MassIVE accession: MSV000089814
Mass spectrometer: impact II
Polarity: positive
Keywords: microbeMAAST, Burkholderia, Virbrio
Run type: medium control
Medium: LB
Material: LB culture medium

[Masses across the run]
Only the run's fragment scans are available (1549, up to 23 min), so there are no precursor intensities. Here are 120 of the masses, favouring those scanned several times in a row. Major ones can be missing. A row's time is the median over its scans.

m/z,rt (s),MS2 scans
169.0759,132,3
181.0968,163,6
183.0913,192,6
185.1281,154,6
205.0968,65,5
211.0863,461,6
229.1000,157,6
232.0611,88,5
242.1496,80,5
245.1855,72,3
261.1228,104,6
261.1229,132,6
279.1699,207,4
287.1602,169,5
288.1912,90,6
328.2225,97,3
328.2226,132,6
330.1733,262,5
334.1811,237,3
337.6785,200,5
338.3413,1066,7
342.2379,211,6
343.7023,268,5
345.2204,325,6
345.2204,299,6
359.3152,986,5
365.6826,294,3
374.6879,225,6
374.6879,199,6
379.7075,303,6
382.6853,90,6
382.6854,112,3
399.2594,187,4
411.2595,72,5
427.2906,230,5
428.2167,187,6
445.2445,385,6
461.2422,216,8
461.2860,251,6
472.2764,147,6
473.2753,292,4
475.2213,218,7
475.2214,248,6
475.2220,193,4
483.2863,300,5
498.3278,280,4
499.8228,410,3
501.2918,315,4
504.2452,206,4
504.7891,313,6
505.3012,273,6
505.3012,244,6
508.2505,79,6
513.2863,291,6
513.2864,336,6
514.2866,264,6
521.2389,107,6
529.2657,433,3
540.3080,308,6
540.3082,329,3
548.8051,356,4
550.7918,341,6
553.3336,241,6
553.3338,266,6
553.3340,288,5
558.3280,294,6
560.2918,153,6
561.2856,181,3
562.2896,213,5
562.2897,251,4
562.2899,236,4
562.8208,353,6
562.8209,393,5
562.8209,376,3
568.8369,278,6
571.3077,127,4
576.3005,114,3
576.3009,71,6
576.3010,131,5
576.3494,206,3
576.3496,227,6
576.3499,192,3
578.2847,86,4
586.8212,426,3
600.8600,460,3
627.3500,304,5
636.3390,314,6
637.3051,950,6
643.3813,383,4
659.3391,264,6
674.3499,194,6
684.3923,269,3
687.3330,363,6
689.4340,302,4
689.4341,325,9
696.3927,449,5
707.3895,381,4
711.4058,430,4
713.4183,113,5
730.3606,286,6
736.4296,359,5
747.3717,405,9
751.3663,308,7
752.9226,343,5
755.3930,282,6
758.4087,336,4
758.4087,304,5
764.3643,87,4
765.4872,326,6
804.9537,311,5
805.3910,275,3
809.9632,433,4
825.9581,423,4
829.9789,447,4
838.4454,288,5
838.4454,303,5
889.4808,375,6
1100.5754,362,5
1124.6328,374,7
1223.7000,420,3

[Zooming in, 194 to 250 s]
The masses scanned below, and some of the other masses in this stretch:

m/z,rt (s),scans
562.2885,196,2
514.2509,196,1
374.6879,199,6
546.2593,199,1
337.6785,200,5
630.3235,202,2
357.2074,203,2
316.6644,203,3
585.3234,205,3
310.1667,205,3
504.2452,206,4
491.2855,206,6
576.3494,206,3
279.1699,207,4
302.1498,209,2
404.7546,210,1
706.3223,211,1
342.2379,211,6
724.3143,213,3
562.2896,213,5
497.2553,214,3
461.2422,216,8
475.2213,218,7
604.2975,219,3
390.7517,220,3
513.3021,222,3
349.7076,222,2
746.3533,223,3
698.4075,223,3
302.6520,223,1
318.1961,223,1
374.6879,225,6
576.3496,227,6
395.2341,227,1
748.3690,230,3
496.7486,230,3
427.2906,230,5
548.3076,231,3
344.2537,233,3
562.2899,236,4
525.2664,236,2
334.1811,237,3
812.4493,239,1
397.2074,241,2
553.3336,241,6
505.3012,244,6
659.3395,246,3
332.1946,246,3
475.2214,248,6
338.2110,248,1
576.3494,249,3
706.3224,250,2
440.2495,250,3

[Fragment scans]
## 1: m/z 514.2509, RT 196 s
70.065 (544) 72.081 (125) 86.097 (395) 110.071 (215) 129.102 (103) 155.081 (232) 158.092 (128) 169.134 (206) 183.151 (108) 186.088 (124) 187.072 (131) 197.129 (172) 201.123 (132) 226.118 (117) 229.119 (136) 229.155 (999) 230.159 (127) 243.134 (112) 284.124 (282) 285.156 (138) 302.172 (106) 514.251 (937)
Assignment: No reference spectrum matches. No formula scored well. Low-mass fragments fit 158.092 C6H12N3O2+, 110.071 C5H8N3+, 86.097 C5H12N+, 72.081 C4H10N+, 70.065 C4H8N+.

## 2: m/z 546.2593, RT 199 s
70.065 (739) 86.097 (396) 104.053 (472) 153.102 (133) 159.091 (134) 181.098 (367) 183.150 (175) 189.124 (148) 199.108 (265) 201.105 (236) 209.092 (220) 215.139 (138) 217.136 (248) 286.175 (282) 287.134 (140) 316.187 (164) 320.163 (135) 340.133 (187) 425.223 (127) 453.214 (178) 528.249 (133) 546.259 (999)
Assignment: C23H40N5O8S+; most likely C23H39N5O8S as [M+H]+. No structure assigned. Likely class: Polypeptides.
Assigned peaks: m/z 70.065 C4H8N+ | m/z 86.097 C5H12N+ | m/z 104.053 C4H10NS+ | m/z 153.102 C8H13N2O+ | m/z 181.098 C9H13N2O2+ | m/z 189.124 C8H17N2O3+ | m/z 199.108 C9H15N2O3+ | m/z 201.105 C9H17N2OS+ | m/z 209.092 C10H13N2O3+ | m/z 215.139 C10H19N2O3+ | m/z 286.175 C19H26S+• | m/z 340.133 C15H22N3O4S+ | m/z 528.249 C23H38N5O7S+ (H2O lost) | m/z 546.259 C23H40N5O8S+ precursor

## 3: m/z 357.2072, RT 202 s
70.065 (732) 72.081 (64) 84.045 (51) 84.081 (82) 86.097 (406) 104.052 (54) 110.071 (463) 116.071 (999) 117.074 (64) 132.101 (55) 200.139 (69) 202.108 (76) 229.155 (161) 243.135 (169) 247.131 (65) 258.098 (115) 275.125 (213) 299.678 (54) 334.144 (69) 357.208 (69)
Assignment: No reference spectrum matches. No formula scored well. Low-mass fragments fit 116.071 C5H10NO2+, 110.071 C5H8N3+, 86.097 C5H12N+, 84.081 C5H10N+, 84.045 C4H6NO+, 72.081 C4H10N+, 70.065 C4H8N+.

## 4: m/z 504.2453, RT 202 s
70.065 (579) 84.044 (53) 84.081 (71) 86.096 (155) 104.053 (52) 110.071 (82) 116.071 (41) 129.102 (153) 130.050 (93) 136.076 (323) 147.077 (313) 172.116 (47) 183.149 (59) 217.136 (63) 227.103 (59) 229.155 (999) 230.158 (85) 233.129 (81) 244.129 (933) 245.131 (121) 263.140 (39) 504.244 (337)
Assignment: Ion formula C24H34N5O7+; adduct and structure open. Likely class: Polypeptides.
Assigned peaks: m/z 70.065 C4H8N+ | m/z 84.044 C4H6NO+ | m/z 84.081 C5H10N+ | m/z 86.096 C5H12N+ | m/z 110.071 C5H8N3+ | m/z 116.071 C5H10NO2+ | m/z 129.102 C6H13N2O+ | m/z 130.050 C5H8NO3+ | m/z 136.076 C8H10NO+ | m/z 147.077 C5H11N2O3+ | m/z 227.103 C10H15N2O4+ | m/z 229.155 C11H21N2O3+ | m/z 233.129 C13H17N2O2+ | m/z 244.129 C10H18N3O4+ | m/z 504.244 C24H34N5O7+ precursor

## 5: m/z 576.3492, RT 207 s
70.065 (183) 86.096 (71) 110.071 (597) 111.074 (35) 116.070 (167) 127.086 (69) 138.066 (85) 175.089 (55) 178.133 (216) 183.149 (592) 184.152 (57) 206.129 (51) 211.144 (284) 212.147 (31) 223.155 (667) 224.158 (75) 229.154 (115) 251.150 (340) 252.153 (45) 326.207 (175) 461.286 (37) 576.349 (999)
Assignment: C28H46N7O6+; most likely C28H45N7O6 as [M+H]+. No structure assigned. Likely class: Polypeptides.
Assigned peaks: m/z 70.065 C4H8N+ | m/z 86.096 C5H12N+ | m/z 110.071 C5H8N3+ | m/z 116.070 C5H10NO2+ | m/z 127.086 C6H11N2O+ | m/z 138.066 C6H8N3O+ | m/z 206.129 C11H16N3O+ | m/z 211.144 C11H19N2O2+ | m/z 461.286 C23H37N6O4+ (C5H9NO2 lost) | m/z 576.349 C28H46N7O6+ precursor

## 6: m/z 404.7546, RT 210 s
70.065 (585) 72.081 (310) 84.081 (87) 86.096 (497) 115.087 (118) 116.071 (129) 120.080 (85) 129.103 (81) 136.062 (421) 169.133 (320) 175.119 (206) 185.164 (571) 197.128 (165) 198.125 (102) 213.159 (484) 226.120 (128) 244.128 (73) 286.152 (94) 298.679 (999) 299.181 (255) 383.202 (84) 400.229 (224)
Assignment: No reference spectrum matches. No formula scored well. Low-mass fragments fit 129.103 C6H13N2O+, 116.071 C5H10NO2+, 115.087 C5H11N2O+, 86.096 C5H12N+, 84.081 C5H10N+, 72.081 C4H10N+, 70.065 C4H8N+.

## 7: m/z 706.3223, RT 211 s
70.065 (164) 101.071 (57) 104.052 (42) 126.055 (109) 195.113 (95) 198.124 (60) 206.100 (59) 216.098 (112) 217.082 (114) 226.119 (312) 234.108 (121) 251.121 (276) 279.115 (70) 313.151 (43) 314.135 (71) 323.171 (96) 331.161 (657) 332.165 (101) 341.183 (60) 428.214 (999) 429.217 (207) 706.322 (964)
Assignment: C32H48N7O9S+; most likely C32H47N7O9S as [M+H]+. No structure assigned. Likely class: Polypeptides.
Structure candidates for C32H47N7O9S [M+H]+, most likely first: CSCCC(N)C(=O)NC(Cc1ccccc1)C(=O)N1CCCC1C(=O)N1CCCC1C(=O)NC(CCC(N)=O)C(=O)NC(CO)C(=O)O (in silico), p=19% | something else, p=81%
Assigned peaks: m/z 70.065 C4H8N+ | m/z 101.071 C4H9N2O+ | m/z 104.052 C4H10NS+ | m/z 126.055 C6H8NO2+ | m/z 195.113 C10H15N2O2+ | m/z 198.124 C9H16N3O2+ | m/z 216.098 C8H14N3O4+ | m/z 217.082 C8H13N2O5+ | m/z 226.119 C10H16N3O3+ | m/z 251.121 C13H19N2OS+ | m/z 706.322 C32H48N7O9S+ precursor

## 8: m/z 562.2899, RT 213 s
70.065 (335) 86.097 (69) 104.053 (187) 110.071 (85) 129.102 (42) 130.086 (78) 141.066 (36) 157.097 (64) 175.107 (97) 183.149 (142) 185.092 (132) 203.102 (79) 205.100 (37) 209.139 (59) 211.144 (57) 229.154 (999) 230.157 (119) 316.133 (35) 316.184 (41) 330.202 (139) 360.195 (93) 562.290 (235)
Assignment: C24H44N5O8S+; most likely C24H43N5O8S as [M+H]+. No structure assigned.
Assigned peaks: m/z 70.065 C4H8N+ | m/z 86.097 C5H12N+ | m/z 104.053 C4H10NS+ | m/z 110.071 C5H8N3+ | m/z 129.102 C6H13N2O+ | m/z 157.097 C7H13N2O2+ | m/z 175.107 C7H15N2O3+ | m/z 185.092 C8H13N2O3+ | m/z 203.102 C8H15N2O4+ | m/z 209.139 C9H21O5+ | m/z 211.144 C11H19N2O2+ | m/z 229.154 C11H21N2O3+ | m/z 316.184 C9H26N5O7+ | m/z 360.195 C16H30N3O4S+ | m/z 562.290 C24H44N5O8S+ precursor

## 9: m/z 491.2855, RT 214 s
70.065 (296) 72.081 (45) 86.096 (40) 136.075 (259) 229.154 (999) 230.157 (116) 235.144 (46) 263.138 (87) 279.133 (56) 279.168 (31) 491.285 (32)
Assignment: C25H39N4O6+; most likely C25H38N4O6 as [M+H]+. No structure assigned.

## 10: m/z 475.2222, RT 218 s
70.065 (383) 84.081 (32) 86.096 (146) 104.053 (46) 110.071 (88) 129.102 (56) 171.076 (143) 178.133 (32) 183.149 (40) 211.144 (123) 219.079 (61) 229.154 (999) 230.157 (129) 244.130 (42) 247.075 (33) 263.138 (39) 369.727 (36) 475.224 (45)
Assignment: C20H35N4O7S+; most likely C20H34N4O7S as [M+H]+. No structure assigned.
Structure candidates for C20H34N4O7S [M+H]+, most likely first: CCC(C)C(NC(=O)C1CCCN1C(=O)C(CCSC)NC(=O)C(N)CC(=O)O)C(=O)O (in silico), p=8% | CSCCC(NC(=O)C(N)CC(=O)O)C(=O)N1CCCC1C(=O)NC(CC(C)C)C(=O)O (in silico), p=4% | something else, p=88%
Assigned peaks: m/z 70.065 C4H8N+ | m/z 86.096 C5H12N+ | m/z 104.053 C4H10NS+ | m/z 110.071 C5H8N3+ | m/z 129.102 C6H13N2O+ | m/z 171.076 C7H11N2O3+ | m/z 211.144 C11H19N2O2+ | m/z 229.154 C11H21N2O3+ | m/z 244.130 C10H18N3O4+ | m/z 475.224 C20H35N4O7S+ precursor

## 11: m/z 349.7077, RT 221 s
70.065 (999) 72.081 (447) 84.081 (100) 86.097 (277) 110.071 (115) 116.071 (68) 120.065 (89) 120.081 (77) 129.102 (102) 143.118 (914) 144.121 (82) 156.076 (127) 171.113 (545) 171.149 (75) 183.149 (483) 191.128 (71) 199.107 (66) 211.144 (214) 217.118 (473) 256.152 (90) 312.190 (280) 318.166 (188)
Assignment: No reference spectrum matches. No formula scored well. Low-mass fragments fit 116.071 C5H10NO2+, 110.071 C5H8N3+, 86.097 C5H12N+, 84.081 C5H10N+, 72.081 C4H10N+, 70.065 C4H8N+.

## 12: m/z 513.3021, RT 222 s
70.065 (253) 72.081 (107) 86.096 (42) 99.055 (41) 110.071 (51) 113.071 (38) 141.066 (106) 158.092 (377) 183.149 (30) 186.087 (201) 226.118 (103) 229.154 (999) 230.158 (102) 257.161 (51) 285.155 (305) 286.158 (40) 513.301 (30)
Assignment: C23H41N6O7+; most likely C23H40N6O7 as [M+H]+. No structure assigned.
Structure candidates for C23H40N6O7 [M+H]+, most likely first: CCC(C)C(NC(=O)C1CCCN1C(=O)C(NC(=O)C(C)NC(=O)C(N)CC(N)=O)C(C)C)C(=O)O (in silico), p=10% | CC(C)CC(NC(=O)C1CCCN1C(=O)C(NC(=O)C(C)NC(=O)C(N)CC(N)=O)C(C)C)C(=O)O (in silico), p=4% | something else, p=86%
Assigned peaks: m/z 70.065 C4H8N+ | m/z 72.081 C4H10N+ | m/z 86.096 C5H12N+ | m/z 99.055 C4H7N2O+ | m/z 110.071 C5H8N3+ | m/z 141.066 C6H9N2O2+ | m/z 158.092 C6H12N3O2+ | m/z 186.087 C7H12N3O3+ | m/z 226.118 C10H16N3O3+ | m/z 257.161 C11H21N4O3+ | m/z 285.155 C12H21N4O4+ | m/z 513.301 C23H41N6O7+ precursor

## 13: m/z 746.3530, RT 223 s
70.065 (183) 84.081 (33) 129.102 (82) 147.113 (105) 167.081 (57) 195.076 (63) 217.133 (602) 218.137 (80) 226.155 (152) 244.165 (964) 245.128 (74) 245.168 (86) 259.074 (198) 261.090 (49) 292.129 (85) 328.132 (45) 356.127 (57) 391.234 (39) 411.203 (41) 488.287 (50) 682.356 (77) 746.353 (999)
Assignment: C35H52N7O9S+; most likely C35H51N7O9S as [M+H]+. No structure assigned. Likely class: Polypeptides.
Structure candidates for C35H51N7O9S [M+H]+, most likely first: CS(=O)CCC(NC(=O)C1CCC(=O)N1)C(=O)N1CCCC1C(=O)NC(Cc1ccccc1)C(=O)N1CCCC1C(=O)NC(CCCCN)C(=O)O (in silico), p=20% | something else, p=80%
Assigned peaks: m/z 70.065 C4H8N+ | m/z 129.102 C6H13N2O+ | m/z 147.113 C6H15N2O2+ | m/z 167.081 C8H11N2O2+ | m/z 195.076 C9H11N2O3+ | m/z 217.133 C13H17N2O+ | m/z 226.155 C11H20N3O2+ | m/z 244.165 C11H22N3O3+ | m/z 682.356 C34H48N7O8+ (CH4OS lost) | m/z 746.353 C35H52N7O9S+ precursor

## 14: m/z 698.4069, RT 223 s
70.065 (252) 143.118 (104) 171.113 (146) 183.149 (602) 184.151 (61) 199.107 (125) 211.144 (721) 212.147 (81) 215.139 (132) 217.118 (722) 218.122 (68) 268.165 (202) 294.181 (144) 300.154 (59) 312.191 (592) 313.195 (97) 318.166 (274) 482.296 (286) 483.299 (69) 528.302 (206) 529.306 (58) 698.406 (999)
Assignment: C32H56N7O10+; most likely C32H55N7O10 as [M+H]+. No structure assigned. Likely class: Polypeptides.
Assigned peaks: m/z 70.065 C4H8N+ | m/z 143.118 C7H15N2O+ | m/z 171.113 C8H15N2O2+ | m/z 199.107 C9H15N2O3+ | m/z 211.144 C11H19N2O2+ | m/z 217.118 C9H17N2O4+ | m/z 268.165 C13H22N3O3+ | m/z 294.181 C15H24N3O3+ | m/z 312.191 C15H26N3O4+ | m/z 318.166 C13H24N3O6+ | m/z 698.406 C32H56N7O10+ precursor

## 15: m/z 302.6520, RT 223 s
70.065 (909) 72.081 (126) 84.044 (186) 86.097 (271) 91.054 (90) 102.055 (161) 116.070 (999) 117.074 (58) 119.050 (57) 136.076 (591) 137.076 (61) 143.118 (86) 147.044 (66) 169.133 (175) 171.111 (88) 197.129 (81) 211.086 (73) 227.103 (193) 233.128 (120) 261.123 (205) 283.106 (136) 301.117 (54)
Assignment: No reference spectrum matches. No formula scored well. Low-mass fragments fit 102.055 C4H8NO2+, 91.054 C7H7+, 86.097 C5H12N+, 84.044 C4H6NO+, 72.081 C4H10N+, 70.065 C4H8N+.

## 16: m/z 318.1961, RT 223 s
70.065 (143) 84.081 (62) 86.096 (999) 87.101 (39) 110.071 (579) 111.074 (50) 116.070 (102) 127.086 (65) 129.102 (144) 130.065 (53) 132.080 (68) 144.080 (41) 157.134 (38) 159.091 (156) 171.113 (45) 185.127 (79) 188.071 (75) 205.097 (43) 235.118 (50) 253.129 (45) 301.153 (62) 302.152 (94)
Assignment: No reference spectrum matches. Candidate ion formulas, none certain: C21H24N3+ 0.61. If C21H24N3+: fragment formulas: 159.091 C10H11N2+, 144.080 C10H10N+, 132.080 C9H10N+, 130.065 C9H8N+, 110.071 C5H8N3+, 86.096 C5H12N+, 84.081 C5H10N+, 70.065 C4H8N+.

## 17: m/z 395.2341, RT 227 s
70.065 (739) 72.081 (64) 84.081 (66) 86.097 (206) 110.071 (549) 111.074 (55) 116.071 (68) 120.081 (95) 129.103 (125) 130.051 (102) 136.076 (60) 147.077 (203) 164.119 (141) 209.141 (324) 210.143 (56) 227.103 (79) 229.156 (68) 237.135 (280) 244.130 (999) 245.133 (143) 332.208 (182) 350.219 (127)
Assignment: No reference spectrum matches. No formula scored well. Low-mass fragments fit 147.077 C5H11N2O3+, 130.051 C5H8NO3+, 129.103 C6H13N2O+, 116.071 C5H10NO2+, 86.097 C5H12N+, 84.081 C5H10N+, 72.081 C4H10N+, 70.065 C4H8N+.

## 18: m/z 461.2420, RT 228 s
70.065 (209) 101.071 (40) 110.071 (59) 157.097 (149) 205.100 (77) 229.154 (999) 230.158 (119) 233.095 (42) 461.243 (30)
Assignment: Ion formula C20H37N4O6S+; adduct and structure open. Likely class: Carboxylic acids and derivatives.
Assigned peaks: m/z 70.065 C4H8N+ | m/z 101.071 C4H9N2O+ | m/z 110.071 C5H8N3+ | m/z 157.097 C7H13N2O2+ | m/z 205.100 C8H17N2O2S+ | m/z 229.154 C11H21N2O3+ | m/z 461.243 C20H37N4O6S+ precursor

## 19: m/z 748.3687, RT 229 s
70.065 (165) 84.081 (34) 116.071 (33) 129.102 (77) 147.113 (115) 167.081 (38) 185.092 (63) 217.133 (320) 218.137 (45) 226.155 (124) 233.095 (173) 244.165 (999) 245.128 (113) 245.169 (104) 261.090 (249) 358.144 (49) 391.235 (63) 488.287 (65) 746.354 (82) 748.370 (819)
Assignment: Likely CSCCC(NC(=O)C(N)CCC(=O)O)C(=O)N1CCCC1C(=O)NC(Cc1ccccc1)C(=O)N1CCCC1C(=O)NC(CCCCN)C(=O)O or a close isomer (C35H53N7O9S, [M+H]+). Likely class: Polypeptides.
Assigned peaks: m/z 70.065 C4H8N+ | m/z 129.102 C6H13N2O+ | m/z 147.113 C6H15N2O2+ | m/z 185.092 C8H13N2O3+ | m/z 217.133 C13H17N2O+ | m/z 226.155 C11H20N3O2+ | m/z 244.165 C11H22N3O3+ | m/z 245.128 C14H17N2O2+ | m/z 748.370 C35H54N7O9S+ precursor

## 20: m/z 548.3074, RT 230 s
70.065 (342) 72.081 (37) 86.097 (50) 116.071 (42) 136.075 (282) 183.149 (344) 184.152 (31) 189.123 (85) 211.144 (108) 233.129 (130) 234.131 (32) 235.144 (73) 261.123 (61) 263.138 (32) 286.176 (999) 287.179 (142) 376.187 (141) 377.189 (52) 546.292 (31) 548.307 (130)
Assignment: C27H42N5O7+; most likely C27H41N5O7 as [M+H]+. No structure assigned. Likely class: Polypeptides.
Structure candidates for C27H41N5O7 [M+H]+, most likely first: CC(C)CC(NC(=O)C1CCCN1C(=O)C(NC(=O)C(N)Cc1ccc(O)cc1)C(C)C)C(=O)NCC(=O)O (in silico), p=7% | CCC(C)C(NC(=O)C1CCCN1C(=O)C(NC(=O)C(N)Cc1ccc(O)cc1)C(C)C)C(=O)NCC(=O)O (in silico), p=4% | something else, p=89%
Assigned peaks: m/z 70.065 C4H8N+ | m/z 86.097 C5H12N+ | m/z 116.071 C5H10NO2+ | m/z 136.075 C8H10NO+ | m/z 189.123 C8H17N2O3+ | m/z 211.144 C11H19N2O2+ | m/z 233.129 C13H17N2O2+ | m/z 261.123 C14H17N2O3+ | m/z 286.176 C13H24N3O4+ | m/z 376.187 C19H26N3O5+ (C8H16N2O2 lost) | m/z 548.307 C27H42N5O7+ precursor

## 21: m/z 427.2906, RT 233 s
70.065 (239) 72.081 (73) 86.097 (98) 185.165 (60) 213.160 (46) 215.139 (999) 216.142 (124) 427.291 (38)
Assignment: C21H39N4O5+; most likely C21H38N4O5 as [M+H]+. No structure assigned. Likely class: Polypeptides.
Structure candidates for C21H38N4O5 [M+H]+, most likely first: CC(C)CC(NC(=O)C(N)C(C)C)C(=O)N1CCCC1C(=O)NC(C(=O)O)C(C)C, p=15% | CCC(C)C(NC(=O)C(N)C(C)C)C(=O)N1CCCC1C(=O)NC(C(=O)O)C(C)C (in silico), p=7% | something else, p=78%
Assigned peaks: m/z 70.065 C4H8N+ | m/z 72.081 C4H10N+ | m/z 86.097 C5H12N+ | m/z 185.165 C10H21N2O+ | m/z 213.160 C11H21N2O2+ | m/z 215.139 C10H19N2O3+ | m/z 427.291 C21H39N4O5+ precursor

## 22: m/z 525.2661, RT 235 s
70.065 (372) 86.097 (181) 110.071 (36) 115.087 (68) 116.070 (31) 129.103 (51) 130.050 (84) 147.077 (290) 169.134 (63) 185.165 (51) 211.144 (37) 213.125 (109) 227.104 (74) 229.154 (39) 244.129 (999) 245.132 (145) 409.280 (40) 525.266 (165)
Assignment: C23H37N6O8+; most likely C23H36N6O8 as [M+H]+. No structure assigned. Likely class: Polypeptides.
Structure candidates for C23H36N6O8 [M+H]+, most likely first: CC(C)CC(NC(=O)CNC(=O)C1CCC(=O)N1)C(=O)N1CCCC1C(=O)NC(CCC(N)=O)C(=O)O (in silico), p=9% | CCC(C)C(NC(=O)CNC(=O)C1CCC(=O)N1)C(=O)N1CCCC1C(=O)NC(CCC(N)=O)C(=O)O (in silico), p=4% | something else, p=87%
Assigned peaks: m/z 70.065 C4H8N+ | m/z 86.097 C5H12N+ | m/z 115.087 C5H11N2O+ | m/z 129.103 C6H13N2O+ | m/z 130.050 C5H8NO3+ | m/z 147.077 C5H11N2O3+ | m/z 169.134 C9H17N2O+ | m/z 185.165 C10H21N2O+ | m/z 213.125 C10H17N2O3+ | m/z 244.129 C10H18N3O4+ | m/z 525.266 C23H37N6O8+ precursor

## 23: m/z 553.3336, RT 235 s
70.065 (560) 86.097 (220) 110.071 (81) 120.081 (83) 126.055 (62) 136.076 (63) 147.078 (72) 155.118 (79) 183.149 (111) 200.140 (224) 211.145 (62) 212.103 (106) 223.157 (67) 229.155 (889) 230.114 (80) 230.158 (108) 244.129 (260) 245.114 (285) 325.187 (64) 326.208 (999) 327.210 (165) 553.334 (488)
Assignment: C26H45N6O7+; most likely C26H44N6O7 as [M+H]+. No structure assigned. Likely class: Polypeptides.
Assigned peaks: m/z 70.065 C4H8N+ | m/z 86.097 C5H12N+ | m/z 110.071 C5H8N3+ | m/z 126.055 C6H8NO2+ | m/z 136.076 C8H10NO+ | m/z 147.078 C5H11N2O3+ | m/z 155.118 C8H15N2O+ | m/z 200.140 C9H18N3O2+ | m/z 211.145 C11H19N2O2+ | m/z 212.103 C9H14N3O3+ | m/z 229.155 C11H21N2O3+ | m/z 230.114 C9H16N3O4+ | m/z 244.129 C10H18N3O4+ | m/z 325.187 C15H25N4O4+ | m/z 326.208 C16H28N3O4+ | m/z 553.334 C26H45N6O7+ precursor

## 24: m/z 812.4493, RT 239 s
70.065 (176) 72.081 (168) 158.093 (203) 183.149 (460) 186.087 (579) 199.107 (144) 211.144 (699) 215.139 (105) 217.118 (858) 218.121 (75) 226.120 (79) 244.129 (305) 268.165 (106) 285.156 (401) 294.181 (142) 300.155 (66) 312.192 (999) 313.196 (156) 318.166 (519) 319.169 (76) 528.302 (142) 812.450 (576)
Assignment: C36H62N9O12+; most likely C36H61N9O12 as [M+H]+. No structure assigned. Likely class: Polypeptides.
Assigned peaks: m/z 70.065 C4H8N+ | m/z 72.081 C4H10N+ | m/z 158.093 C6H12N3O2+ | m/z 186.087 C7H12N3O3+ | m/z 199.107 C9H15N2O3+ | m/z 211.144 C11H19N2O2+ | m/z 215.139 C10H19N2O3+ | m/z 217.118 C9H17N2O4+ | m/z 226.120 C10H16N3O3+ | m/z 244.129 C10H18N3O4+ | m/z 294.181 C15H24N3O3+ | m/z 318.166 C13H24N3O6+ | m/z 812.450 C36H62N9O12+ precursor

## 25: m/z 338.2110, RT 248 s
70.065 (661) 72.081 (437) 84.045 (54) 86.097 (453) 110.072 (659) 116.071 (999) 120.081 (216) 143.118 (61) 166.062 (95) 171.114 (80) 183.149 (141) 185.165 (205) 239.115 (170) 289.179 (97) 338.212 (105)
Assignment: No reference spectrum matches. No formula scored well. Low-mass fragments fit 116.071 C5H10NO2+, 86.097 C5H12N+, 84.045 C4H6NO+, 72.081 C4H10N+, 70.065 C4H8N+.

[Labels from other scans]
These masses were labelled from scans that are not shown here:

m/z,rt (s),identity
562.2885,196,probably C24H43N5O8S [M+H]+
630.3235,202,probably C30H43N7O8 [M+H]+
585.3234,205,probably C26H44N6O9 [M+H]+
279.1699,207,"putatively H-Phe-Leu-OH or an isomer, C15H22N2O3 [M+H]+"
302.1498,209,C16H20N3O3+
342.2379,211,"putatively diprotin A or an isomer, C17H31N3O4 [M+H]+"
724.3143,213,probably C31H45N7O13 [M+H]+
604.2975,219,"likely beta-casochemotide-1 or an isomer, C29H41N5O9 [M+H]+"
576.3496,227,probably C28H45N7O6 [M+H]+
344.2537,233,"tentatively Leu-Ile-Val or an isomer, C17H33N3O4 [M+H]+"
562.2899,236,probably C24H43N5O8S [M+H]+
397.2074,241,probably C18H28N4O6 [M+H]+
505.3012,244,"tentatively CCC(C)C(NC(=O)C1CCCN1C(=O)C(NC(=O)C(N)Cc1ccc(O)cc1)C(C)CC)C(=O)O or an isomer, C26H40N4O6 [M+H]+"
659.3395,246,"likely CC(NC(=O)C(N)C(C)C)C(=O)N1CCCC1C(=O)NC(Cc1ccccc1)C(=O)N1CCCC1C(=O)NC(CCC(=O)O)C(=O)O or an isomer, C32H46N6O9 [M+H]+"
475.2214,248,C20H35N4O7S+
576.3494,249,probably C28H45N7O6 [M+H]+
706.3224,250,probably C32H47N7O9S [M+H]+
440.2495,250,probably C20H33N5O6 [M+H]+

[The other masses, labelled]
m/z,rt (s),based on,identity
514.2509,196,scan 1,unassigned
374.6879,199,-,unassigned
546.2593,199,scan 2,probably C23H39N5O8S [M+H]+
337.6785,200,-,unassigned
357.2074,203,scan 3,unassigned
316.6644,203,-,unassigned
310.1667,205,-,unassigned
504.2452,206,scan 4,C24H34N5O7+
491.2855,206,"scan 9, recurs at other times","probably C25H38N4O6 [M+H]+ (perhaps background, or a peak's tail)"
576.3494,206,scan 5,probably C28H45N7O6 [M+H]+
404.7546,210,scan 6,unassigned
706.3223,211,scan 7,probably C32H47N7O9S [M+H]+
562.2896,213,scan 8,probably C24H43N5O8S [M+H]+
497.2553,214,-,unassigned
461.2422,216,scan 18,C20H37N4O6S+
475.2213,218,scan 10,probably C20H34N4O7S [M+H]+
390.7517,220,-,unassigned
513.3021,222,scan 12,probably C23H40N6O7 [M+H]+
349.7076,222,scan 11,unassigned
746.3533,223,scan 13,probably C35H51N7O9S [M+H]+
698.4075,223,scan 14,probably C32H55N7O10 [M+H]+
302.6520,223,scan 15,unassigned
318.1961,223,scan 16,unassigned
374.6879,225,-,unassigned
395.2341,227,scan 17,unassigned
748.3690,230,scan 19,"likely CSCCC(NC(=O)C(N)CCC(=O)O)C(=O)N1CCCC1C(=O)NC(Cc1ccccc1)C(=O)N1CCCC1C(=O)NC(CCCCN)C(=O)O or an isomer, C35H53N7O9S [M+H]+"
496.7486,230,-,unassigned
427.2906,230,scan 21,probably C21H38N4O5 [M+H]+
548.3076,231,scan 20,probably C27H41N5O7 [M+H]+
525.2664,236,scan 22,probably C23H36N6O8 [M+H]+
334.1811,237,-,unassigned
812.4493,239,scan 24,probably C36H61N9O12 [M+H]+
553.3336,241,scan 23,probably C26H44N6O7 [M+H]+
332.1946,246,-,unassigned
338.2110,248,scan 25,unassigned